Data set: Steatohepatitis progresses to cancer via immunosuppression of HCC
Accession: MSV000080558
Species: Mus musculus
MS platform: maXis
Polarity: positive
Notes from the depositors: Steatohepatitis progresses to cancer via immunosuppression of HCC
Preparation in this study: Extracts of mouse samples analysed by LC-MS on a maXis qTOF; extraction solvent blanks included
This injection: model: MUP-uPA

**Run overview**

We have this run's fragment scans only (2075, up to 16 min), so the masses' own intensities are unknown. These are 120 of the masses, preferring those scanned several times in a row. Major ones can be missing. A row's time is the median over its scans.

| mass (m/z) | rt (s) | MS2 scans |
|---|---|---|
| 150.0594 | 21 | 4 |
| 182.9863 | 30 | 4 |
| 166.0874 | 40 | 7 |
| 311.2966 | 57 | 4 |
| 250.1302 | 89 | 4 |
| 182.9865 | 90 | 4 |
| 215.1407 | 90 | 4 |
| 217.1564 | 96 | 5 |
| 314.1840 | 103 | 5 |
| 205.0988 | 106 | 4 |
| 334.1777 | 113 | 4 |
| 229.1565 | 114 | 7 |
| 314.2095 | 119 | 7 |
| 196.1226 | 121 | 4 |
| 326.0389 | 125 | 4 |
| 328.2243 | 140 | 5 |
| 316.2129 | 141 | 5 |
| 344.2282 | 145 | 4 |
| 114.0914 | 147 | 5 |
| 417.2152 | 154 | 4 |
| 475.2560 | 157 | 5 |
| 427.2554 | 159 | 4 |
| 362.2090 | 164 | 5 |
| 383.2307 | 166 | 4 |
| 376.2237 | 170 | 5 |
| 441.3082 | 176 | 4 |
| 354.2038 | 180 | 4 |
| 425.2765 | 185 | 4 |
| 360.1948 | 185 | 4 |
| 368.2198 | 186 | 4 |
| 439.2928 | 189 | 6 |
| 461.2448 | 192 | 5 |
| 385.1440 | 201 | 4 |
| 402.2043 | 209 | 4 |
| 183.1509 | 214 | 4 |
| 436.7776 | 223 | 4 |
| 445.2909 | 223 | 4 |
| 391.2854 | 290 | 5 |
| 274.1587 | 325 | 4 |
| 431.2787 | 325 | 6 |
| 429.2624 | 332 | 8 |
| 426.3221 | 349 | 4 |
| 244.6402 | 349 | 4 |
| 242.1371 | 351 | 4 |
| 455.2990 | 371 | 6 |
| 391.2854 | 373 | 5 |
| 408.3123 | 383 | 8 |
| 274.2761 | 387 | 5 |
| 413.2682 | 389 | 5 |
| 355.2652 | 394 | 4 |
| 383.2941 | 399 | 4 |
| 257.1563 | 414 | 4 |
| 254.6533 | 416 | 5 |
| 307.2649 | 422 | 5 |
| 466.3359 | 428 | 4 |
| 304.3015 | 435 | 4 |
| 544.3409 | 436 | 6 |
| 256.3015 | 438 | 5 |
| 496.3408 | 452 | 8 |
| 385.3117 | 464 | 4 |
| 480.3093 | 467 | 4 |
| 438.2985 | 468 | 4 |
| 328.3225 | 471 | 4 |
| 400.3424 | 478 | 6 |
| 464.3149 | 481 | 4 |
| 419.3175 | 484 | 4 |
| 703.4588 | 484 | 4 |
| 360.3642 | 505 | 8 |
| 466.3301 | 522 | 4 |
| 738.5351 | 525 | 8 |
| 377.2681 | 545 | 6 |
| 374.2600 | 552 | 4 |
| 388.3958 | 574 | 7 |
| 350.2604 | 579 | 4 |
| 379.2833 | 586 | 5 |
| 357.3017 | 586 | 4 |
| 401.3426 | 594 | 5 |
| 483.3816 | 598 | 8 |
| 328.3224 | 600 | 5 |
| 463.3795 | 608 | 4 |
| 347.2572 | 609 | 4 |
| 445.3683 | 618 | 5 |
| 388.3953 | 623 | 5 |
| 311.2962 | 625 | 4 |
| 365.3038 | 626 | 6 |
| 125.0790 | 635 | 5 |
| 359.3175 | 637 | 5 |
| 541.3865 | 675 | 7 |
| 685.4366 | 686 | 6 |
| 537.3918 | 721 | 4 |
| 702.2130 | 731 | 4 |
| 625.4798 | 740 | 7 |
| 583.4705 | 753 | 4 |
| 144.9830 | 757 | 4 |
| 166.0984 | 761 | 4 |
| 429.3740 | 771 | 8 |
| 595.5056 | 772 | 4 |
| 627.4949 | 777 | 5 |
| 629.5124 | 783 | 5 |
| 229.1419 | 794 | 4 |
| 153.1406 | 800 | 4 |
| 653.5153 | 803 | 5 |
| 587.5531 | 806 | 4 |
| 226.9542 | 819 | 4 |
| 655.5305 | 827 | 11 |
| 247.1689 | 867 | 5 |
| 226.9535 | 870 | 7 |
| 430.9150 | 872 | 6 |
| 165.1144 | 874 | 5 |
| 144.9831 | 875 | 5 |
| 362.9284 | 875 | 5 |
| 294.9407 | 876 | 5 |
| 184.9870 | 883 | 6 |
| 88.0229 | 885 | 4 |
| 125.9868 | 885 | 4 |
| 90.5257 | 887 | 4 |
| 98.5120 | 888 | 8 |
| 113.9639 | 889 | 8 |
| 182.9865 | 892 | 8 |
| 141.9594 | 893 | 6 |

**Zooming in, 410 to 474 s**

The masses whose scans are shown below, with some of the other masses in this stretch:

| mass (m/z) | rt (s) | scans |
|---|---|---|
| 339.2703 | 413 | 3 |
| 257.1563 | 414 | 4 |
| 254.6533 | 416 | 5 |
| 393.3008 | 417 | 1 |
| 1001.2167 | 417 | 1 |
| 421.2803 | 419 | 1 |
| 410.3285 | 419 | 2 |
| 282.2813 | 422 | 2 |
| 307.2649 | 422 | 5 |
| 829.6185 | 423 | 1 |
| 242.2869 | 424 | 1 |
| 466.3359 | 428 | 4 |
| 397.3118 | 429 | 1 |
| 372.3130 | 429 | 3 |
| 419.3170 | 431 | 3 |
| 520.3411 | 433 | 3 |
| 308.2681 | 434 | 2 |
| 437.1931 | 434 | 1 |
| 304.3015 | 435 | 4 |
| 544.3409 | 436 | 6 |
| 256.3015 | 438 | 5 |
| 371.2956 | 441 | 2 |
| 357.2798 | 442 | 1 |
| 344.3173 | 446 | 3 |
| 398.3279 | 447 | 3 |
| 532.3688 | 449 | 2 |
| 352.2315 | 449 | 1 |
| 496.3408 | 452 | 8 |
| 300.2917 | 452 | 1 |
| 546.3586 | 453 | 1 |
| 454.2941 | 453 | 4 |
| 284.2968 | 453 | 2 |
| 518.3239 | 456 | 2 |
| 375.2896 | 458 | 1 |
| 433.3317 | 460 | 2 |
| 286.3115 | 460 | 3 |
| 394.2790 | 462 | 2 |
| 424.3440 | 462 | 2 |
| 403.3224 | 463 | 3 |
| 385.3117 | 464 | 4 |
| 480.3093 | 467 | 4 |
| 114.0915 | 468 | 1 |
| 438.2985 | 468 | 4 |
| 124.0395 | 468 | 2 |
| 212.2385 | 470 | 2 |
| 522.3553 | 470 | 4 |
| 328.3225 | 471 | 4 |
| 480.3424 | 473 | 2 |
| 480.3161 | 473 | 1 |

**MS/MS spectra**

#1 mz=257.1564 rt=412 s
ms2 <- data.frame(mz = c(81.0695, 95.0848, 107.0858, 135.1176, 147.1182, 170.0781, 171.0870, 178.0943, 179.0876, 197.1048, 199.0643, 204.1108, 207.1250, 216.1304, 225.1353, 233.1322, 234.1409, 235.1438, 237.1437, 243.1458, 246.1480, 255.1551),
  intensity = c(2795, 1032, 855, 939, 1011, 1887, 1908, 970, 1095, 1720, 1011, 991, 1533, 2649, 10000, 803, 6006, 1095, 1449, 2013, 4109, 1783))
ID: Small ions: 135.1176 C10H15+, 107.0858 C8H11+. No confident formula. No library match.

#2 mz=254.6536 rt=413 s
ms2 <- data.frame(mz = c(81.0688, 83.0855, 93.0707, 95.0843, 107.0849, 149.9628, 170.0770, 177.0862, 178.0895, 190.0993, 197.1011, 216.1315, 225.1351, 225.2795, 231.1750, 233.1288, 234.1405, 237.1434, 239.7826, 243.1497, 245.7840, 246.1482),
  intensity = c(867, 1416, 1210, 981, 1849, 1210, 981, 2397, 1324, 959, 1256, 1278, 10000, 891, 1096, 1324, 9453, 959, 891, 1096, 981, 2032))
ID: No confident formula. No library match.

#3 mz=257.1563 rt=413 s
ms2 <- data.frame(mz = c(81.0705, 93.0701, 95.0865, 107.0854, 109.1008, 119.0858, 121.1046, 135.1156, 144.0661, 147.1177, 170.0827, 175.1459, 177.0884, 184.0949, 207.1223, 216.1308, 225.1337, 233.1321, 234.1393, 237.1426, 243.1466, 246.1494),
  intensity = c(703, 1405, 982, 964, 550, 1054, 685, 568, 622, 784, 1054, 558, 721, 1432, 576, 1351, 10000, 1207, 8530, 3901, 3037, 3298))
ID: Small ions: 119.0858 C9H11+, 95.0865 C7H11+, 93.0701 C7H9+, 81.0705 C6H9+. No confident formula. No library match.

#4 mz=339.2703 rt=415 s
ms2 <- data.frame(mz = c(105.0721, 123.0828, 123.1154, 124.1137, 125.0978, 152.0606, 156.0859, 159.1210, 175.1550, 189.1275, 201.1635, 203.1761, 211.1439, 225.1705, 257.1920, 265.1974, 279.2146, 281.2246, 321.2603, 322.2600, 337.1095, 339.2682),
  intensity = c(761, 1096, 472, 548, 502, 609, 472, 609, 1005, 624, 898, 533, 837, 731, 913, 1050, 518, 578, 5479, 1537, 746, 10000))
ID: Ion formula probably C24H35O+. A better scan would help confirm this.
Assigned peaks:
- 123.1154 C9H15+
- 189.1275 C13H17O+
- 201.1635 C15H21+
- 257.1920 C18H25O+
- 265.1974 C20H25+
- 281.2246 C21H29+
- 321.2603 C24H33+
- 339.2682 precursor

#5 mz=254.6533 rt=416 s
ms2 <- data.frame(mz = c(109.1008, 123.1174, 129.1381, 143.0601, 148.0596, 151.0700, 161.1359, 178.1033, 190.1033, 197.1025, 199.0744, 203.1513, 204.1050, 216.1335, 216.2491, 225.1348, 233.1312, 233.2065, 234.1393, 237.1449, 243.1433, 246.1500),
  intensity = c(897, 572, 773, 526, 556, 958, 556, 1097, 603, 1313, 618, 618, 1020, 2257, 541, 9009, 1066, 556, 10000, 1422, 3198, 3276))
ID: No confident formula. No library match.

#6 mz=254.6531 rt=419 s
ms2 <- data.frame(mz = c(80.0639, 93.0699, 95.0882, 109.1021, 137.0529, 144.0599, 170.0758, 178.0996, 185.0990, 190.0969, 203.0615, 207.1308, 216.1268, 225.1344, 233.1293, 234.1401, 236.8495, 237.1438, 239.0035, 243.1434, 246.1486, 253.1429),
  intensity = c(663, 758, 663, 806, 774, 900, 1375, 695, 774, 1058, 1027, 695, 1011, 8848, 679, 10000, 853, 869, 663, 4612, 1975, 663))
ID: No confident formula. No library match.

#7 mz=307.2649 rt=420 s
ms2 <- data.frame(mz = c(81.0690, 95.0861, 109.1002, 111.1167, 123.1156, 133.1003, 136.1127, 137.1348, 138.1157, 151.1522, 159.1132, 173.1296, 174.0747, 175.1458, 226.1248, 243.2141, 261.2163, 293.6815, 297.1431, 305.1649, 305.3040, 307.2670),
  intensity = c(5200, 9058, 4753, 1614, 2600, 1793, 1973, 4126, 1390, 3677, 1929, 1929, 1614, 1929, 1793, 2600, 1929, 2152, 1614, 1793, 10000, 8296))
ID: Small ions: 111.1167 C8H15+, 95.0861 C7H11+. No confident formula. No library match.

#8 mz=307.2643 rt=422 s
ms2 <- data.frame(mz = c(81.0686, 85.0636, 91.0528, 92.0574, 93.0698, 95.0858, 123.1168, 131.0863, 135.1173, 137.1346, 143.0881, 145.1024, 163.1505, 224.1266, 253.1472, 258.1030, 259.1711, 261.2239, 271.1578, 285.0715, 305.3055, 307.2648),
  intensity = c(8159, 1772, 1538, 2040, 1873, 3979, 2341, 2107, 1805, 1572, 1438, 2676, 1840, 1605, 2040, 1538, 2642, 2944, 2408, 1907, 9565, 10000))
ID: Ion formula probably C20H35O2+. Much of the strong signal is not assigned to this ion.

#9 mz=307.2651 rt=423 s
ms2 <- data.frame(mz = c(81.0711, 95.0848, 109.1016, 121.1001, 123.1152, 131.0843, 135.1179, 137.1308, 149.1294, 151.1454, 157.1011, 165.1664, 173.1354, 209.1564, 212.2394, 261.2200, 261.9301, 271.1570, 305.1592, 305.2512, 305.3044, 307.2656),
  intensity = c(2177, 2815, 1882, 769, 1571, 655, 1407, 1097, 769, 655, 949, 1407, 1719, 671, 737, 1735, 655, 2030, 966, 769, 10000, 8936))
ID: Ion formula probably C20H35O2+.

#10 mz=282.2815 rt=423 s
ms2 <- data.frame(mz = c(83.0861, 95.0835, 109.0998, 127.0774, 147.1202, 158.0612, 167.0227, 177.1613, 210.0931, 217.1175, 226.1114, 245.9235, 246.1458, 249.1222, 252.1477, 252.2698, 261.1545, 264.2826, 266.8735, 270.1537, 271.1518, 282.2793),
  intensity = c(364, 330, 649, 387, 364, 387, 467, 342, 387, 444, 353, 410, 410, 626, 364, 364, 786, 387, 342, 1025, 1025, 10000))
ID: Ion formula probably C18H36NO+. A better scan would help confirm this.

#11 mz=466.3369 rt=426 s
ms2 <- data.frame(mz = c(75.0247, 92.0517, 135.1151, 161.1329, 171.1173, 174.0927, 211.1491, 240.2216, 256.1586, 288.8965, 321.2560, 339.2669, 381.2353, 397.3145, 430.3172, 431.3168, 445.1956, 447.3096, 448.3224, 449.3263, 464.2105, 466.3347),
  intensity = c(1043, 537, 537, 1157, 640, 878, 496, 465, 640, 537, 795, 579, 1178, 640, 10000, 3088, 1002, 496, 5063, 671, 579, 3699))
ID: [M+H]+ of C27H47NO3S; a weak lead is CSCCNC(=O)CCC(C)C1CCC2C3CCC4CC(O)CCC4(C)C3CC(O)C12C or something close to it. Likely class: Steroids and steroid derivatives.
Assigned peaks:
- 75.0247 C3H7S+
- 92.0517 C3H10NS+
- 135.1151 C10H15+
- 161.1329 C12H17+
- 171.1173 C13H15+
- 321.2560 C24H33+
- 339.2669 C24H35O+
- 397.3145 C24H45O2S+
- 430.3172 C27H44NOS+
- 448.3224 C27H46NO2S+
- 466.3347 precursor
Chance of each structure for C27H47NO3S [M+H]+:
- CSCCNC(=O)CCC(C)C1CCC2C3CCC4CC(O)CCC4(C)C3CC(O)C12C (41%)
- CSCCNC(=O)CCC(C)C1CCC2C3C(O)CC4CC(O)CCC4(C)C3CCC12C (21%)
- none of these (38%)

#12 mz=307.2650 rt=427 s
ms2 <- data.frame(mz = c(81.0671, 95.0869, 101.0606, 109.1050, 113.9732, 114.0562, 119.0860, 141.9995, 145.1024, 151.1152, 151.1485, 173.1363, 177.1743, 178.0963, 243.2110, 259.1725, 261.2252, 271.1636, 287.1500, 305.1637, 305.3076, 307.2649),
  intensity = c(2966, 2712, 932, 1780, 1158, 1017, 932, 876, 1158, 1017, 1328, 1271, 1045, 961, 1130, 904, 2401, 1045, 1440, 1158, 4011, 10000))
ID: Ion formula probably C20H35O2+. A better scan would help confirm this. Much of the strong signal is not assigned to this ion.

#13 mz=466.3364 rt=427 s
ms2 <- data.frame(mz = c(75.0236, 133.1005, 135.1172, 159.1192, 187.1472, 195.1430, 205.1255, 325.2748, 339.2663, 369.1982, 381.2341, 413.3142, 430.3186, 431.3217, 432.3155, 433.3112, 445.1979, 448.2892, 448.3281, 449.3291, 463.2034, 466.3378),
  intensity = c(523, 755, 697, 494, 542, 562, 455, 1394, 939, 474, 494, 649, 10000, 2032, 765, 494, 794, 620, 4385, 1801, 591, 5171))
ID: The ion is C27H48NO3S+.

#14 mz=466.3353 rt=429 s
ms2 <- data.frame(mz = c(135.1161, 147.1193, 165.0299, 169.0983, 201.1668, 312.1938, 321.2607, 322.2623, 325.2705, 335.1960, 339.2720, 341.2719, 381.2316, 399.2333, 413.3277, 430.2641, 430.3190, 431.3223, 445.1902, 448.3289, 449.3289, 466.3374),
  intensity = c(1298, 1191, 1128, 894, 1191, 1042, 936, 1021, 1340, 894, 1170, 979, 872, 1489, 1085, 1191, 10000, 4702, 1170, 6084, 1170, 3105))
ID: The ion is C27H48NO3S+. A better scan would help confirm this.

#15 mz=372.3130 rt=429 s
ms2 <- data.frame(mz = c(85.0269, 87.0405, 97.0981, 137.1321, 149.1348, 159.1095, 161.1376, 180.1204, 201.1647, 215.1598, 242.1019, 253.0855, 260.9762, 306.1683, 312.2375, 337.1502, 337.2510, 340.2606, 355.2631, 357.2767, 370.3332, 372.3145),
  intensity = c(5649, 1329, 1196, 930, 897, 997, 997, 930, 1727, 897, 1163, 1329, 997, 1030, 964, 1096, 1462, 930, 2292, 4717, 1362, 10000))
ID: The ion is C21H42NO4+. A better scan would help confirm this.

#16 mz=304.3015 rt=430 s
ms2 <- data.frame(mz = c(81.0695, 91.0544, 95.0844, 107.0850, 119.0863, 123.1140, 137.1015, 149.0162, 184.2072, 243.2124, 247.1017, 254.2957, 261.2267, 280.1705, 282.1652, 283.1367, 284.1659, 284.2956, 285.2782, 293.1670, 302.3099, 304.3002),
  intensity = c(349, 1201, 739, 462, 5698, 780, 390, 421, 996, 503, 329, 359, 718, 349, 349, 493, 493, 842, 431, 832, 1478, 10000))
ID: Likely Benzododecinium, CCCCCCCCCCCC[N+](C)(C)Cc1ccccc1 or a close isomer (C21H38N, [M]+). A better scan would help confirm this.
Assigned peaks:
- 81.0695 C6H9+
- 91.0544 C7H7+
- 95.0844 C7H11+
- 107.0850 C8H11+
- 119.0863 C9H11+
- 184.2072 C12H26N+
- 304.3002 precursor
Chance of each structure:
- Benzododecinium, CCCCCCCCCCCC[N+](C)(C)Cc1ccccc1 as [M]+ (42%)
- N-benzyltetradecan-1-amine, CCCCCCCCCCCCCCNCc1ccccc1 as [M+H]+ (3%)
- none of these (55%)

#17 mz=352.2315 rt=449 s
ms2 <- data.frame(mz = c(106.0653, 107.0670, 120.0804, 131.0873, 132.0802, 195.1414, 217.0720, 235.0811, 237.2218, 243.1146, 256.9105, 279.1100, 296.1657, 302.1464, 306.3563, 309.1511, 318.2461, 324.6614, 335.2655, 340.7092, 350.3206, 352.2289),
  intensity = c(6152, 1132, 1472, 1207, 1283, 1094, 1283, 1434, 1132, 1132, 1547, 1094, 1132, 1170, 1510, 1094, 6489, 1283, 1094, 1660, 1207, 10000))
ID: Mass differences fit H2S to 318.2461. Small ions: 106.0653 C7H8N+. No confident formula. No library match.

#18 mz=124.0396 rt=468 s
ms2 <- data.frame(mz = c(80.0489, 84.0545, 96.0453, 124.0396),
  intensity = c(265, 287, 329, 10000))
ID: C6H6NO2+; most likely C6H5NO2 as [M+H]+. No structure assigned.
Assigned peaks:
- 80.0489 C5H6N+
- 96.0453 C5H6NO+
- 124.0396 precursor
Chance of each structure for C6H5NO2 [M+H]+:
- nicotinic acid, O=C(O)c1cccnc1 (48%)
- Isonicotinic acid, O=C(O)c1ccncc1 (17%)
- Picolinic acid, O=C(O)c1ccccn1 (4%)
- none of these (31%)

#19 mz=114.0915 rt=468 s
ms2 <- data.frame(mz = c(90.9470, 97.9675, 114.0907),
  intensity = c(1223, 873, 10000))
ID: The ion is C6H12NO+. Another ion of the same compound would help confirm this.

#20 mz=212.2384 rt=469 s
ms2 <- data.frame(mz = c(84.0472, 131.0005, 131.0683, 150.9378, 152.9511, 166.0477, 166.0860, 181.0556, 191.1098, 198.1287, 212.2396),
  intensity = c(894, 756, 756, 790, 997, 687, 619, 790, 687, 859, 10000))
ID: Ion formula probably C14H30N+. Possibly formed in the source.

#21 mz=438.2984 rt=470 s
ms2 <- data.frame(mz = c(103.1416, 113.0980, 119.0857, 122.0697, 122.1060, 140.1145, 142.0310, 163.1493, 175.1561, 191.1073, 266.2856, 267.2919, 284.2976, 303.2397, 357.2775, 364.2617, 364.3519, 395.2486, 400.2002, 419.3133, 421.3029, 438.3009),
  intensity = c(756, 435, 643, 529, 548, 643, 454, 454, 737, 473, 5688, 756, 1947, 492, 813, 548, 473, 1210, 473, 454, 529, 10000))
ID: Ion formula probably C21H45NO6P+.
Assigned peaks:
- 119.0857 C9H11+
- 163.1493 C12H19+
- 191.1073 C12H15O2+
- 266.2856 C18H36N+
- 364.2617 C18H39NO4P+
- 438.3009 precursor

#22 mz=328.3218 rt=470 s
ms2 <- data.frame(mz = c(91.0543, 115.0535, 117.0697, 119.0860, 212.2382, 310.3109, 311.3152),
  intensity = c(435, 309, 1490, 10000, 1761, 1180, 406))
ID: Ion formula probably C20H42NO2+.
Assigned peaks:
- 91.0543 C7H7+
- 119.0860 C9H11+
- 212.2382 C14H30N+
- 310.3109 C20H40NO+

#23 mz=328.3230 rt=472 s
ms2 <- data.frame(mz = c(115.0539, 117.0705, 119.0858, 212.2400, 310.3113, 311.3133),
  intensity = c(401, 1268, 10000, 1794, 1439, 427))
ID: Ion formula probably C20H42NO2+.
Assigned peaks:
- 119.0858 C9H11+
- 310.3113 C20H40NO+

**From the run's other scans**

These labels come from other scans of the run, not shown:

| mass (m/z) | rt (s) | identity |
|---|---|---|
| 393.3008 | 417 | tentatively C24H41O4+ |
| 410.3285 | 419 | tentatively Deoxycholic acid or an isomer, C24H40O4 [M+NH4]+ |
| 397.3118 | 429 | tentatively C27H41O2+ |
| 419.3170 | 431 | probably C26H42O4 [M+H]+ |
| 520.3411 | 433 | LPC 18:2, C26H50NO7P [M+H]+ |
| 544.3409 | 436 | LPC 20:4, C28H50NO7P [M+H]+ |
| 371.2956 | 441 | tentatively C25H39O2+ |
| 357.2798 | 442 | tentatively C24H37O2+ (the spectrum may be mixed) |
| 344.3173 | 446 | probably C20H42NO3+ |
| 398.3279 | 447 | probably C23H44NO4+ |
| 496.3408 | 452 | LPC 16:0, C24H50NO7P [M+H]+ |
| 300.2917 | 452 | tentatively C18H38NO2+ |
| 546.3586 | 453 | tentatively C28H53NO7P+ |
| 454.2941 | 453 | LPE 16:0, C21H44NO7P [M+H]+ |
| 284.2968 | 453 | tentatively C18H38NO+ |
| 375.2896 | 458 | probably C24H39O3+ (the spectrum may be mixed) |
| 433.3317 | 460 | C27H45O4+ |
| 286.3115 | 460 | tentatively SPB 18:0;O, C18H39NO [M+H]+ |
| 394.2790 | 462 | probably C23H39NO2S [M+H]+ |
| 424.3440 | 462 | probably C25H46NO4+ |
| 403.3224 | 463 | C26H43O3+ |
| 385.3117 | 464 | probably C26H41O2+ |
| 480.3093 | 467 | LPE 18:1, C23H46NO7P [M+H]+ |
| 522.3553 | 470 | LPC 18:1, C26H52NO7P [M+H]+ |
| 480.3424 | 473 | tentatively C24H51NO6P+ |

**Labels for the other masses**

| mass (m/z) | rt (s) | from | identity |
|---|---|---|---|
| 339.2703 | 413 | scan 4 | tentatively C24H35O+ |
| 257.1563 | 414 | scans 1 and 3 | unknown |
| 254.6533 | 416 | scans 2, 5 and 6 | unknown |
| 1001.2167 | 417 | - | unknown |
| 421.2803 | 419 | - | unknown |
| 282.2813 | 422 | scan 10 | tentatively C18H36NO+ |
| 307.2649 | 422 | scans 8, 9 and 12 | tentatively C20H35O2+ (the spectrum may be mixed) |
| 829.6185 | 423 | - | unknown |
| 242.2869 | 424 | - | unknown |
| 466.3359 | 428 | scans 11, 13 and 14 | tentatively CSCCNC(=O)CCC(C)C1CCC2C3CCC4CC(O)CCC4(C)C3CC(O)C12C or an isomer, C27H47NO3S [M+H]+ |
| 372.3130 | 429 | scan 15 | probably C21H42NO4+ |
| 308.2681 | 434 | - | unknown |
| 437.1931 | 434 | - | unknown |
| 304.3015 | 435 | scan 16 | likely Benzododecinium or an isomer, C21H38N [M]+, usually a lab contaminant |
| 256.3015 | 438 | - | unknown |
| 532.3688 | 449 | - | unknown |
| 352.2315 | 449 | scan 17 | unknown |
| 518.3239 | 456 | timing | probably [M+Na]+ of the molecule that gives 496.3408 (LPC 16:0) |
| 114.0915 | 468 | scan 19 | probably C6H12NO+ |
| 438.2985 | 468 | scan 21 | tentatively C21H45NO6P+ |
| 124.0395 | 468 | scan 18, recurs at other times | probably C6H5NO2 [M+H]+ (perhaps background, or a peak's tail) |
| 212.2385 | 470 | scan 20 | tentatively C14H30N+ |
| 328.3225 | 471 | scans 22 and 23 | tentatively C20H42NO2+ |
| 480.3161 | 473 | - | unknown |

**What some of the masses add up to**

- At 452 s, 2 masses probably come from one molecule, LPC 16:0 (C24H50NO7P): 496.3408 [M+H]+ and 518.3239 [M+Na]+.